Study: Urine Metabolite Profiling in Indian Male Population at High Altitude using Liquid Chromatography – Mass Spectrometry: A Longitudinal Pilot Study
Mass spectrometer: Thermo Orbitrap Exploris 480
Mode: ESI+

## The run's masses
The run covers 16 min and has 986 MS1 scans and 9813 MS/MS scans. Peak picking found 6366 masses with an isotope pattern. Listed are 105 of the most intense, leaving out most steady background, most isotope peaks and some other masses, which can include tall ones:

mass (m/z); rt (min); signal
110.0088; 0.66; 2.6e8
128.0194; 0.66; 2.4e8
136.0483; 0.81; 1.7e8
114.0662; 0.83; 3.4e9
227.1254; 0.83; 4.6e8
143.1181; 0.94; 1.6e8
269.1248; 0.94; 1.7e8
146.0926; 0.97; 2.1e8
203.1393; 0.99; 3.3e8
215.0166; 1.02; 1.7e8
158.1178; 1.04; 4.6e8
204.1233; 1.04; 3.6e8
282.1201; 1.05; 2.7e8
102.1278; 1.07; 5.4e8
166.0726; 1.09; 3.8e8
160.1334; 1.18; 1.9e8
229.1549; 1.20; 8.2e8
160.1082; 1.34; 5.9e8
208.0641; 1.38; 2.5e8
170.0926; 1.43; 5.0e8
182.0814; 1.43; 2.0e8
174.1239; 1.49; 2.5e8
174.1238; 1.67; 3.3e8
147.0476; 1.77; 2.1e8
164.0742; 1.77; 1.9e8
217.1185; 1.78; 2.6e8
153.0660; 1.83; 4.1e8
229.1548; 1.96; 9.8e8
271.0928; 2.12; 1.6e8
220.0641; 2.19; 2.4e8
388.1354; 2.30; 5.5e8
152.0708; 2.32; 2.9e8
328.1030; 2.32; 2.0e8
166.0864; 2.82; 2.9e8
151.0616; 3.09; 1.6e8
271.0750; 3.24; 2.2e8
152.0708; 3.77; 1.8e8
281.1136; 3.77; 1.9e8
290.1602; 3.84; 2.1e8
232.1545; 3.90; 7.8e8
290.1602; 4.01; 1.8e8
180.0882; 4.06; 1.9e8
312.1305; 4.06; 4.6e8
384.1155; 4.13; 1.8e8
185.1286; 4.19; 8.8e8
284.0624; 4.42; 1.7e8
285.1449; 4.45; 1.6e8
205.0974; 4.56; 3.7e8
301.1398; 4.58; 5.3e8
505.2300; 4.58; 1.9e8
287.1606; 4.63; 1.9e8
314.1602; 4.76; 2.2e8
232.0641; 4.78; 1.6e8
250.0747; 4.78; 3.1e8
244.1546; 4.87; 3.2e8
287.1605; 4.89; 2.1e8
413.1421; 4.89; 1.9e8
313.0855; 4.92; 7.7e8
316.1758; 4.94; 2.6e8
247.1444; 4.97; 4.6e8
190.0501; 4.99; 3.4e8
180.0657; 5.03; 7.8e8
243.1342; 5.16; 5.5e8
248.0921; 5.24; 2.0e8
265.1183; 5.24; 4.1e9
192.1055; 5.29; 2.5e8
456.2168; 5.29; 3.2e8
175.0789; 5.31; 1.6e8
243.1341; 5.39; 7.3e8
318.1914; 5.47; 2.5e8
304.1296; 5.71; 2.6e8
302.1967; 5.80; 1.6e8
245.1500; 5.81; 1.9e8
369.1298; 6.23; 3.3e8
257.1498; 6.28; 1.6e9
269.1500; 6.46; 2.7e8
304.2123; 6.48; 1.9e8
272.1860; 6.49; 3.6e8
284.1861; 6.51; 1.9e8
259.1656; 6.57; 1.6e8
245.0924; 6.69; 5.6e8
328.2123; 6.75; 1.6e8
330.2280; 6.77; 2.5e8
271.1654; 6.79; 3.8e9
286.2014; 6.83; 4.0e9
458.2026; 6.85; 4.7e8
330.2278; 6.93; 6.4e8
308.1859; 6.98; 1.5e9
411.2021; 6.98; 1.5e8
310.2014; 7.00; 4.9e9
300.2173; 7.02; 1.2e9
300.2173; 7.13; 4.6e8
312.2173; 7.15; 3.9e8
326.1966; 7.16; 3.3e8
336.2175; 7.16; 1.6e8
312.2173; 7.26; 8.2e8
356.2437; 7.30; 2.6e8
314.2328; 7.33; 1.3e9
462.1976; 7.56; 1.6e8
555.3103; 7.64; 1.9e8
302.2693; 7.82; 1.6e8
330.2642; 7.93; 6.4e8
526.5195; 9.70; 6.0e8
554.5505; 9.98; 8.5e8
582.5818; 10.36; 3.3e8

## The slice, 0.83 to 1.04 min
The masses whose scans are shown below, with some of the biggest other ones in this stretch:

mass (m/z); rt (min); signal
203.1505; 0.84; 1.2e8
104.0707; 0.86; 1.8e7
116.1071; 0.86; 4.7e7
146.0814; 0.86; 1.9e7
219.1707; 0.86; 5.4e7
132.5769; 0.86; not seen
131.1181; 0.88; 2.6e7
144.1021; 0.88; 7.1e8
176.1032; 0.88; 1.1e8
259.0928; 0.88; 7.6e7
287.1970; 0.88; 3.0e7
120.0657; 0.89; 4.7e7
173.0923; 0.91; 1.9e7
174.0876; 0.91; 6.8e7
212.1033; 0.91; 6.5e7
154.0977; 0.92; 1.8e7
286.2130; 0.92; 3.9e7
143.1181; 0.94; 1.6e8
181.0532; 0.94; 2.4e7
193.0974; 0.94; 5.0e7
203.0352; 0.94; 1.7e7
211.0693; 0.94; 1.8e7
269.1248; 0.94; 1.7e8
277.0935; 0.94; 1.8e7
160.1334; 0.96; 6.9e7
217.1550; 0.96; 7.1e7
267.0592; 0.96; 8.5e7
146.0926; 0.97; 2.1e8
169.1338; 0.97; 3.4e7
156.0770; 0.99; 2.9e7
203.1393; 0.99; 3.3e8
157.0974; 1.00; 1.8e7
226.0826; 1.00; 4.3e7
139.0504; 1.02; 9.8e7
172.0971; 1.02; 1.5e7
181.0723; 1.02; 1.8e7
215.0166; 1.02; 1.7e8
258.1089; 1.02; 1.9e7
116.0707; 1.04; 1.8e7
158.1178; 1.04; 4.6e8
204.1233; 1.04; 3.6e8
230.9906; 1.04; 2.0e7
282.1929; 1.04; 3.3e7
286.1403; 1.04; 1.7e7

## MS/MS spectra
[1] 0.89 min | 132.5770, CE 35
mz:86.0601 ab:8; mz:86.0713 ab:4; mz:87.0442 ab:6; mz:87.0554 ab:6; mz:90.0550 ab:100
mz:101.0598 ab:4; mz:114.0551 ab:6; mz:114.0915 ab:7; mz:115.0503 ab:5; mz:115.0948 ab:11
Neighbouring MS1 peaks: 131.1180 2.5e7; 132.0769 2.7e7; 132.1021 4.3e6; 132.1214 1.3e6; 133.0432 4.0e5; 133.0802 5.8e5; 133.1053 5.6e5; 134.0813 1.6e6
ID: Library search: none. Formula: undetermined.

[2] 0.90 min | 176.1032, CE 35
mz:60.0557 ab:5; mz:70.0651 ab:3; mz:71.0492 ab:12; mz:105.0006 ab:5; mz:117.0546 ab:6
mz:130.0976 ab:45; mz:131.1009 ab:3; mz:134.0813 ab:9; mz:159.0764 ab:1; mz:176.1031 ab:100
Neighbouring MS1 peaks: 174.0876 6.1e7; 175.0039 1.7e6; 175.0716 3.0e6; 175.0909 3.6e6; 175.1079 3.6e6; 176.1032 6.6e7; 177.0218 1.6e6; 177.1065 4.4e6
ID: Tentatively 5-Guanidino-2-hydroxypentanoic acid, N=C(N)NCCCC(O)C(=O)O (C6H13N3O3, [M+H]+). (p = 0.60).
Peak formulas, by exact mass: m/z 176.1031 C6H14N3O3+ precursor | m/z 134.0813 C5H12NO3+ | m/z 130.0976 C5H12N3O+ | m/z 117.0546 C5H9O3+ | m/z 71.0492 C4H7O+ | m/z 70.0651 C4H8N+
Chance of each structure for C6H13N3O3 [M+H]+: 5-Guanidino-2-hydroxypentanoic acid, N=C(N)NCCCC(O)C(=O)O 60% | something else 40%

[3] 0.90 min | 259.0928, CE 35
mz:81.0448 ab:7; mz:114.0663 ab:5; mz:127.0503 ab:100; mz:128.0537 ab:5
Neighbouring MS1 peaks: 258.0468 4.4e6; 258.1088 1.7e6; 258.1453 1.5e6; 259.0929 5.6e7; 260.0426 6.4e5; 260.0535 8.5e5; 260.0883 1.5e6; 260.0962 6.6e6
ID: C10H15N2O6+; most likely C10H14N2O6 as [M+H]+. No structure assigned. (p = 0.98).
Peak formulas, by exact mass: m/z 127.0503 C5H7N2O2+ | m/z 81.0448 C4H5N2+
Chance of each structure for C10H14N2O6 [M+H]+: Imidazoleacetic acid riboside, O=C(O)Cc1cn(C2OC(CO)C(O)C2O)cn1 35% | O=C(O)Cc1cncn1C1OC(CO)C(O)C1O 5% | something else 60%

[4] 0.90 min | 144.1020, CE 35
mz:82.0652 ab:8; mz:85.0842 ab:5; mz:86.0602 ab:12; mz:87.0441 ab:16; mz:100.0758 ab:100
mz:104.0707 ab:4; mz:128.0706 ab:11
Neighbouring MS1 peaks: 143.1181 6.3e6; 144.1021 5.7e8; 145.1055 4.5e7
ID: Composition C7H14NO2+; not identified further. (p = 0.99).
Peak formulas, by exact mass: m/z 128.0706 C6H10NO2+ | m/z 100.0758 C5H10NO+ | m/z 87.0441 C4H7O2+ | m/z 86.0602 C4H8NO+ | m/z 82.0652 C5H8N+

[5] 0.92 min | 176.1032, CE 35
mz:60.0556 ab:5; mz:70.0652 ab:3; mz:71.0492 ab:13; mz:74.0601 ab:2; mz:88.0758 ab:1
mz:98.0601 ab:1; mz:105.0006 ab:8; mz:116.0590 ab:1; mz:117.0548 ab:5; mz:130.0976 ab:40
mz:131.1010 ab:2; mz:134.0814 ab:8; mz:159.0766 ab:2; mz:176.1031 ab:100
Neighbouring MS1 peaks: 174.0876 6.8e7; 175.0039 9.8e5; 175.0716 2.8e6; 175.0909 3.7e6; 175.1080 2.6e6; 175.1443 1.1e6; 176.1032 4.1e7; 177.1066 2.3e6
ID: Tentatively 5-Guanidino-2-hydroxypentanoic acid, N=C(N)NCCCC(O)C(=O)O (C6H13N3O3, [M+H]+). (p = 0.53).
Peak formulas, by exact mass: m/z 176.1031 C6H14N3O3+ precursor | m/z 159.0766 C6H11N2O3+ | m/z 134.0814 C5H12NO3+ | m/z 130.0976 C5H12N3O+ | m/z 117.0548 C5H9O3+ | m/z 74.0601 C3H8NO+ | m/z 71.0492 C4H7O+ | m/z 70.0652 C4H8N+
Chance of each structure for C6H13N3O3 [M+H]+: 5-Guanidino-2-hydroxypentanoic acid, N=C(N)NCCCC(O)C(=O)O 53% | 4-(diaminomethylideneamino)-2-hydroxypentanoic acid, CC(CC(O)C(=O)O)N=C(N)N 4% | something else 43%

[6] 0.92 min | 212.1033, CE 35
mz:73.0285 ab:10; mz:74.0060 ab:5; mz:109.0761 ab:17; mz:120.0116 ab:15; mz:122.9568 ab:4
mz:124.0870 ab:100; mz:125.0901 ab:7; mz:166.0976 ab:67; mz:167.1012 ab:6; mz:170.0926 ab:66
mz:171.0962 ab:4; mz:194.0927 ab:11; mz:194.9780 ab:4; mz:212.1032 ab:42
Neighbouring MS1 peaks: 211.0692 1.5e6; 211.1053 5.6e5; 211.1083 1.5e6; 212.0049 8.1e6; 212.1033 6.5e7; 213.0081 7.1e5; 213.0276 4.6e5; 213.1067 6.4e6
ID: [M+H]+ of C9H13N3O3. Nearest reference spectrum N-Acetyl-3-methylhistidine, CC(=O)NC(Cc1cncn1C)C(=O)O; the fit is partial, so an isomer is as likely.
Peak formulas, by exact mass: m/z 212.1032 C9H14N3O3+ precursor | m/z 194.0927 C9H12N3O2+ | m/z 170.0926 C7H12N3O2+ | m/z 166.0976 C8H12N3O+ | m/z 124.0870 C6H10N3+ | m/z 109.0761 C6H9N2+

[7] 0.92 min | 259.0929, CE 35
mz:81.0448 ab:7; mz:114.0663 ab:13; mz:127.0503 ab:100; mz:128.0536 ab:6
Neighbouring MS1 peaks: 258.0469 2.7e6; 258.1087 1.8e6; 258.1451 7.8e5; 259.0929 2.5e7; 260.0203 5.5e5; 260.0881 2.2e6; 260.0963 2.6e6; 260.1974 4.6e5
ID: C10H15N2O6+; most likely C10H14N2O6 as [M+H]+. No structure assigned. (p = 0.97).
Peak formulas, by exact mass: m/z 127.0503 C5H7N2O2+ | m/z 81.0448 C4H5N2+
Chance of each structure for C10H14N2O6 [M+H]+: Imidazoleacetic acid riboside, O=C(O)Cc1cn(C2OC(CO)C(O)C2O)cn1 35% | O=C(O)Cc1cncn1C1OC(CO)C(O)C1O 5% | something else 60%

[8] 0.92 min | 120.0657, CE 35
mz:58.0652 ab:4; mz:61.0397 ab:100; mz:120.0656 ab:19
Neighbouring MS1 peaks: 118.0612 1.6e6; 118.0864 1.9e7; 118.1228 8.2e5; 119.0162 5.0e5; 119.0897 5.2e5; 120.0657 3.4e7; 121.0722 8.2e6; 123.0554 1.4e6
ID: Tentative composition C4H10NO3+. Much of the strong signal is not assigned to this ion.

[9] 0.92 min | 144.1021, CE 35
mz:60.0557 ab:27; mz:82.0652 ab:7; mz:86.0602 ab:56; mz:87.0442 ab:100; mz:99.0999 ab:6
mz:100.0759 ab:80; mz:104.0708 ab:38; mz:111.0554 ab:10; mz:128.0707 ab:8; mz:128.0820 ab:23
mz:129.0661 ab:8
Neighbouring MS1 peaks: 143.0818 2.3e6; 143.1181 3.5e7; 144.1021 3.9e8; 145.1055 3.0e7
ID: Composition C7H14NO2+; not identified further. (p = 0.99).
Peak formulas, by exact mass: m/z 128.0707 C6H10NO2+ | m/z 104.0708 C4H10NO2+ | m/z 100.0759 C5H10NO+ | m/z 87.0442 C4H7O2+ | m/z 86.0602 C4H8NO+ | m/z 82.0652 C5H8N+

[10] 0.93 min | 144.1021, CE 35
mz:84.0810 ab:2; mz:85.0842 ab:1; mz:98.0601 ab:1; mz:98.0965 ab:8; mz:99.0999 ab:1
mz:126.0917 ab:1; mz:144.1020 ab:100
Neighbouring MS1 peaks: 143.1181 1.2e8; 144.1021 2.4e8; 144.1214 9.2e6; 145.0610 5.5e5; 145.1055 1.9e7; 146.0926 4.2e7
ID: Composition C7H14NO2+; not identified further. (p = 1.00).
Peak formulas, by exact mass: m/z 144.1020 C7H14NO2+ precursor | m/z 126.0917 C7H12NO+ | m/z 98.0965 C6H12N+ | m/z 98.0601 C5H8NO+ | m/z 84.0810 C5H10N+

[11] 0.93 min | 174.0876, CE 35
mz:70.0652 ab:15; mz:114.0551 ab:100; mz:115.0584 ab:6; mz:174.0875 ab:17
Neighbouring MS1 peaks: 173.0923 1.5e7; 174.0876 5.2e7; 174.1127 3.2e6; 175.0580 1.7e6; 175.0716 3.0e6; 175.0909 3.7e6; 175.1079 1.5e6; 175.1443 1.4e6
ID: Tentatively 2-oxoarginine, N=C(N)NCCCC(=O)C(=O)O (C6H11N3O3, [M+H]+). (p = 0.69).
Peak formulas, by exact mass: m/z 174.0875 C6H12N3O3+ precursor | m/z 114.0551 C5H8NO2+ | m/z 70.0652 C4H8N+
Chance of each structure for C6H11N3O3 [M+H]+: 2-oxoarginine, N=C(N)NCCCC(=O)C(=O)O 69% | something else 31%

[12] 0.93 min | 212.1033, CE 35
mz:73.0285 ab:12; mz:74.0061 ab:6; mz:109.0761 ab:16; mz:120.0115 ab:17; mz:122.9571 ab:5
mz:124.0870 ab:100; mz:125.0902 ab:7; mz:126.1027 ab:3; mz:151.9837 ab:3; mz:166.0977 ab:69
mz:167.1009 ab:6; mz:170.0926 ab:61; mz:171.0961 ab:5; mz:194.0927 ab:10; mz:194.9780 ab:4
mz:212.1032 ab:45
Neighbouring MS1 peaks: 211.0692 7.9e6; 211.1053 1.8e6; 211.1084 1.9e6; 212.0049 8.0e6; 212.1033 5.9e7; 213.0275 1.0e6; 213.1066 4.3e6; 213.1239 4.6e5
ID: [M+H]+ of C9H13N3O3. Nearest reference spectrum N-Acetyl-3-methylhistidine, c1ncc(CC(NC(C)=O)C(=O)O)n1C; the fit is partial, so an isomer is as likely.
Peak formulas, by exact mass: m/z 212.1032 C9H14N3O3+ precursor | m/z 194.0927 C9H12N3O2+ | m/z 170.0926 C7H12N3O2+ | m/z 166.0977 C8H12N3O+ | m/z 126.1027 C6H12N3+ | m/z 124.0870 C6H10N3+ | m/z 109.0761 C6H9N2+

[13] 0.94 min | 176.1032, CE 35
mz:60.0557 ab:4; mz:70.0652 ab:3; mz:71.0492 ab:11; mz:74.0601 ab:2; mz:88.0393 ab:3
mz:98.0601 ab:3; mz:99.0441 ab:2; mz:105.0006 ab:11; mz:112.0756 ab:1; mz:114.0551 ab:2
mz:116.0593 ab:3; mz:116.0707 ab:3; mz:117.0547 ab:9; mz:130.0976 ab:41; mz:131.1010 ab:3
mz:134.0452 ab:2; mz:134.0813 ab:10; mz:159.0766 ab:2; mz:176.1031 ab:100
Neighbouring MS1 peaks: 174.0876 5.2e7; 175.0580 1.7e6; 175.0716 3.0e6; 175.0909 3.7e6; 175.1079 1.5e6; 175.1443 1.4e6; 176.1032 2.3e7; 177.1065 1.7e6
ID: Tentatively 5-Guanidino-2-hydroxypentanoic acid, N=C(N)NCCCC(O)C(=O)O (C6H13N3O3, [M+H]+). (p = 0.53).
Peak formulas, by exact mass: m/z 176.1031 C6H14N3O3+ precursor | m/z 159.0766 C6H11N2O3+ | m/z 134.0813 C5H12NO3+ | m/z 130.0976 C5H12N3O+ | m/z 117.0547 C5H9O3+ | m/z 116.0707 C5H10NO2+ | m/z 114.0551 C5H8NO2+ | m/z 99.0441 C5H7O2+ | m/z 98.0601 C5H8NO+ | m/z 88.0393 C3H6NO2+ | m/z 74.0601 C3H8NO+ | m/z 71.0492 C4H7O+ | m/z 70.0652 C4H8N+
Chance of each structure for C6H13N3O3 [M+H]+: 5-Guanidino-2-hydroxypentanoic acid, N=C(N)NCCCC(O)C(=O)O 53% | 4-(diaminomethylideneamino)-2-hydroxypentanoic acid, CC(CC(O)C(=O)O)N=C(N)N 4% | something else 43%

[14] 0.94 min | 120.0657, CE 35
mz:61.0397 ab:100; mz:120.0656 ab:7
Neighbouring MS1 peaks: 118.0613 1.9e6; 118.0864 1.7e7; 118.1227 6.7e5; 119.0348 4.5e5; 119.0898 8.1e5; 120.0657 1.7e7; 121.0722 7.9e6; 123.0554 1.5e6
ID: Tentative composition C4H10NO3+. Much of the strong signal is not assigned to this ion.

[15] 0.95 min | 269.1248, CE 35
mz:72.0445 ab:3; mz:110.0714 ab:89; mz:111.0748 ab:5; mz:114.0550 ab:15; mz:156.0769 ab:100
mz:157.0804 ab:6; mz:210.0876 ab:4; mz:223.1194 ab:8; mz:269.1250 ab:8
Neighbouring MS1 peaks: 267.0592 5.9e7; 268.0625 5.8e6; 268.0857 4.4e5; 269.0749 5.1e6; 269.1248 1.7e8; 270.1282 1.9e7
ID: N-Acetyl-L-carnosine, C11H16N4O4, [M+H]+, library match (level 2). SMILES CC(=O)NCCC(=O)NC(Cc1cnc[nH]1)C(=O)O.
Peak formulas, by exact mass: m/z 269.1250 C11H17N4O4+ precursor | m/z 223.1194 C10H15N4O2+ | m/z 210.0876 C9H12N3O3+ | m/z 156.0769 C6H10N3O2+ | m/z 114.0550 C5H8NO2+ | m/z 110.0714 C5H8N3+ histidine immonium | m/z 72.0445 C3H6NO+

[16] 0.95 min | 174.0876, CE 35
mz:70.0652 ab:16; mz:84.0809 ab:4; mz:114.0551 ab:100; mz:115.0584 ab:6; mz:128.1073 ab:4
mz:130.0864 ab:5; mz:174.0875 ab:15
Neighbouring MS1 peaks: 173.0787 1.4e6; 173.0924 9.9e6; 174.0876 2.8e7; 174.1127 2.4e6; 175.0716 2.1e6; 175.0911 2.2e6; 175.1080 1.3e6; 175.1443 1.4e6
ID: Tentatively 2-oxoarginine, N=C(N)NCCCC(=O)C(=O)O (C6H11N3O3, [M+H]+). (p = 0.67).
Peak formulas, by exact mass: m/z 174.0875 C6H12N3O3+ precursor | m/z 114.0551 C5H8NO2+ | m/z 70.0652 C4H8N+
Chance of each structure for C6H11N3O3 [M+H]+: 2-oxoarginine, N=C(N)NCCCC(=O)C(=O)O 67% | something else 33%

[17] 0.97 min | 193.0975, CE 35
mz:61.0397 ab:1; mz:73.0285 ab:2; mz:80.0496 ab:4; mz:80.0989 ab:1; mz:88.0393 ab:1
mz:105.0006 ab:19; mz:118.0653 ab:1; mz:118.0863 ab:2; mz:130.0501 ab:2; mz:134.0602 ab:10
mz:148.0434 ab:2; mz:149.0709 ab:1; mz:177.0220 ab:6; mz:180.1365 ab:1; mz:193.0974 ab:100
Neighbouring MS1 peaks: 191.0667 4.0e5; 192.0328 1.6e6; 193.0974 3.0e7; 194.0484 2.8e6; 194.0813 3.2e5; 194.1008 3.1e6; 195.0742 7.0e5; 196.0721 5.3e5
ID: Composition C10H13N2O2+; not identified further.

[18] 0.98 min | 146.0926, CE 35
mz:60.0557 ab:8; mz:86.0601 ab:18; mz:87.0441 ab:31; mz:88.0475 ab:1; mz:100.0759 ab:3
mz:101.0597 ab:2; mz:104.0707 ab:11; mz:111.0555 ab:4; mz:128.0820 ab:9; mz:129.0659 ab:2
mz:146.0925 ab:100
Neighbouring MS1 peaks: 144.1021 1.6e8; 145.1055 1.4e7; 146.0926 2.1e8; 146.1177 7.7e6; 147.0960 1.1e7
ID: [M+H]+, C5H11N3O2, NC(N)=NCCCC(=O)O, 4-guanidinobutanoic acid [level 2].
Peak formulas, by exact mass: m/z 146.0925 C5H12N3O2+ precursor | m/z 129.0659 C5H9N2O2+ | m/z 128.0820 C5H10N3O+ | m/z 111.0555 C5H7N2O+ | m/z 104.0707 C4H10NO2+ | m/z 87.0441 C4H7O2+ | m/z 86.0601 C4H8NO+

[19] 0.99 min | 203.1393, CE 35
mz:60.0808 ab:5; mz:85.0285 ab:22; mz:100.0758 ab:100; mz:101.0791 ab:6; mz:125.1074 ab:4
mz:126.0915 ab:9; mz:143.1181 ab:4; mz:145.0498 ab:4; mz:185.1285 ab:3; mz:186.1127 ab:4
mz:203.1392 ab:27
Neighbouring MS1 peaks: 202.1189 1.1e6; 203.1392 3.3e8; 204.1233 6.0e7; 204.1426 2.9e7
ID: Composition C9H19N2O3+; not identified further. (p = 0.98).
Peak formulas, by exact mass: m/z 203.1392 C9H19N2O3+ precursor | m/z 143.1181 C7H15N2O+ | m/z 126.0915 C7H12NO+ | m/z 100.0758 C5H10NO+ | m/z 85.0285 C4H5O2+ | m/z 60.0808 C3H10N+
Chance of each structure for C9H18N2O3 [M+H]+: N-Acetylisoputreanine, CC(=O)NCCCNCCCC(=O)O 18% | something else 82%

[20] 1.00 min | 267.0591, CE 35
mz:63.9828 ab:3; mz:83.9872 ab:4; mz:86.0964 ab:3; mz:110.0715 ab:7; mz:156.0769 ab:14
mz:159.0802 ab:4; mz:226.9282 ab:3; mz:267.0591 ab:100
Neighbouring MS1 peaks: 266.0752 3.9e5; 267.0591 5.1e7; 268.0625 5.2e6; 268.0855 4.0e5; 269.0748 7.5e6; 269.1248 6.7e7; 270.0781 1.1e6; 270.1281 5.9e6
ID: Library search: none. Formula: undetermined.

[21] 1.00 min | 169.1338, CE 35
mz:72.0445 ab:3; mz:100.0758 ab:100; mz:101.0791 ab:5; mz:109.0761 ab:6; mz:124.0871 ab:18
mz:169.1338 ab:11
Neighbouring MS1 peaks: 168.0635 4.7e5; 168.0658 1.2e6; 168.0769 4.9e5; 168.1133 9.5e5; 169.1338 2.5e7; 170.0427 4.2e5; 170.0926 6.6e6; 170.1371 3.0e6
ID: Composition C9H17N2O+; not identified further. (p = 0.98).
Peak formulas, by exact mass: m/z 169.1338 C9H17N2O+ precursor | m/z 109.0761 C6H9N2+ | m/z 100.0758 C5H10NO+

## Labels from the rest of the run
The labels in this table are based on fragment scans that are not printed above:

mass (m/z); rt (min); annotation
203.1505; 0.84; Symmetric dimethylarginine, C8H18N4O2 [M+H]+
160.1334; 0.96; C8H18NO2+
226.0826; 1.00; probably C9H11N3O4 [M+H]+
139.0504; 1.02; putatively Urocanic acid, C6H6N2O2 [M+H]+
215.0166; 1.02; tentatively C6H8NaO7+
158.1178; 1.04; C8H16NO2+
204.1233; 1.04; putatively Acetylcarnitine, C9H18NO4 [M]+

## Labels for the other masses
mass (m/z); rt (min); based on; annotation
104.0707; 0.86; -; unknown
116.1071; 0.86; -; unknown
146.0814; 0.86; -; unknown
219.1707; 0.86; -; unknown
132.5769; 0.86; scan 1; unknown
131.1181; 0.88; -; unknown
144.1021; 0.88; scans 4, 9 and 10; C7H14NO2+
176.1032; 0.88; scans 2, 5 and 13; tentatively 5-Guanidino-2-hydroxypentanoic acid, C6H13N3O3 [M+H]+
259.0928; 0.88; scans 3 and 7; probably C10H14N2O6 [M+H]+
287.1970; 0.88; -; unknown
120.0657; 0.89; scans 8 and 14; tentatively C4H10NO3+ (the spectrum may be mixed)
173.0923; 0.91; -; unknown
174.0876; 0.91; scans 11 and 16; tentatively 2-oxoarginine, C6H11N3O3 [M+H]+
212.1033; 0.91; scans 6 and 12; tentatively N-Acetyl-3-methylhistidine or an isomer, C9H13N3O3 [M+H]+
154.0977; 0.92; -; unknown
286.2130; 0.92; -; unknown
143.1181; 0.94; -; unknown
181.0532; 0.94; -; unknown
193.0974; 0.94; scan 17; probably C10H13N2O2+
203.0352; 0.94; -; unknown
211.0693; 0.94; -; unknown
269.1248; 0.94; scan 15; putatively N-Acetyl-L-carnosine, C11H16N4O4 [M+H]+
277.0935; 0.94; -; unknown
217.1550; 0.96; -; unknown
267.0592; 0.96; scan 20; unknown
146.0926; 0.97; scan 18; putatively 4-guanidinobutanoic acid, C5H11N3O2 [M+H]+
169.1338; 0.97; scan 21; C9H17N2O+
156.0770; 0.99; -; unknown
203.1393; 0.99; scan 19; C9H19N2O3+
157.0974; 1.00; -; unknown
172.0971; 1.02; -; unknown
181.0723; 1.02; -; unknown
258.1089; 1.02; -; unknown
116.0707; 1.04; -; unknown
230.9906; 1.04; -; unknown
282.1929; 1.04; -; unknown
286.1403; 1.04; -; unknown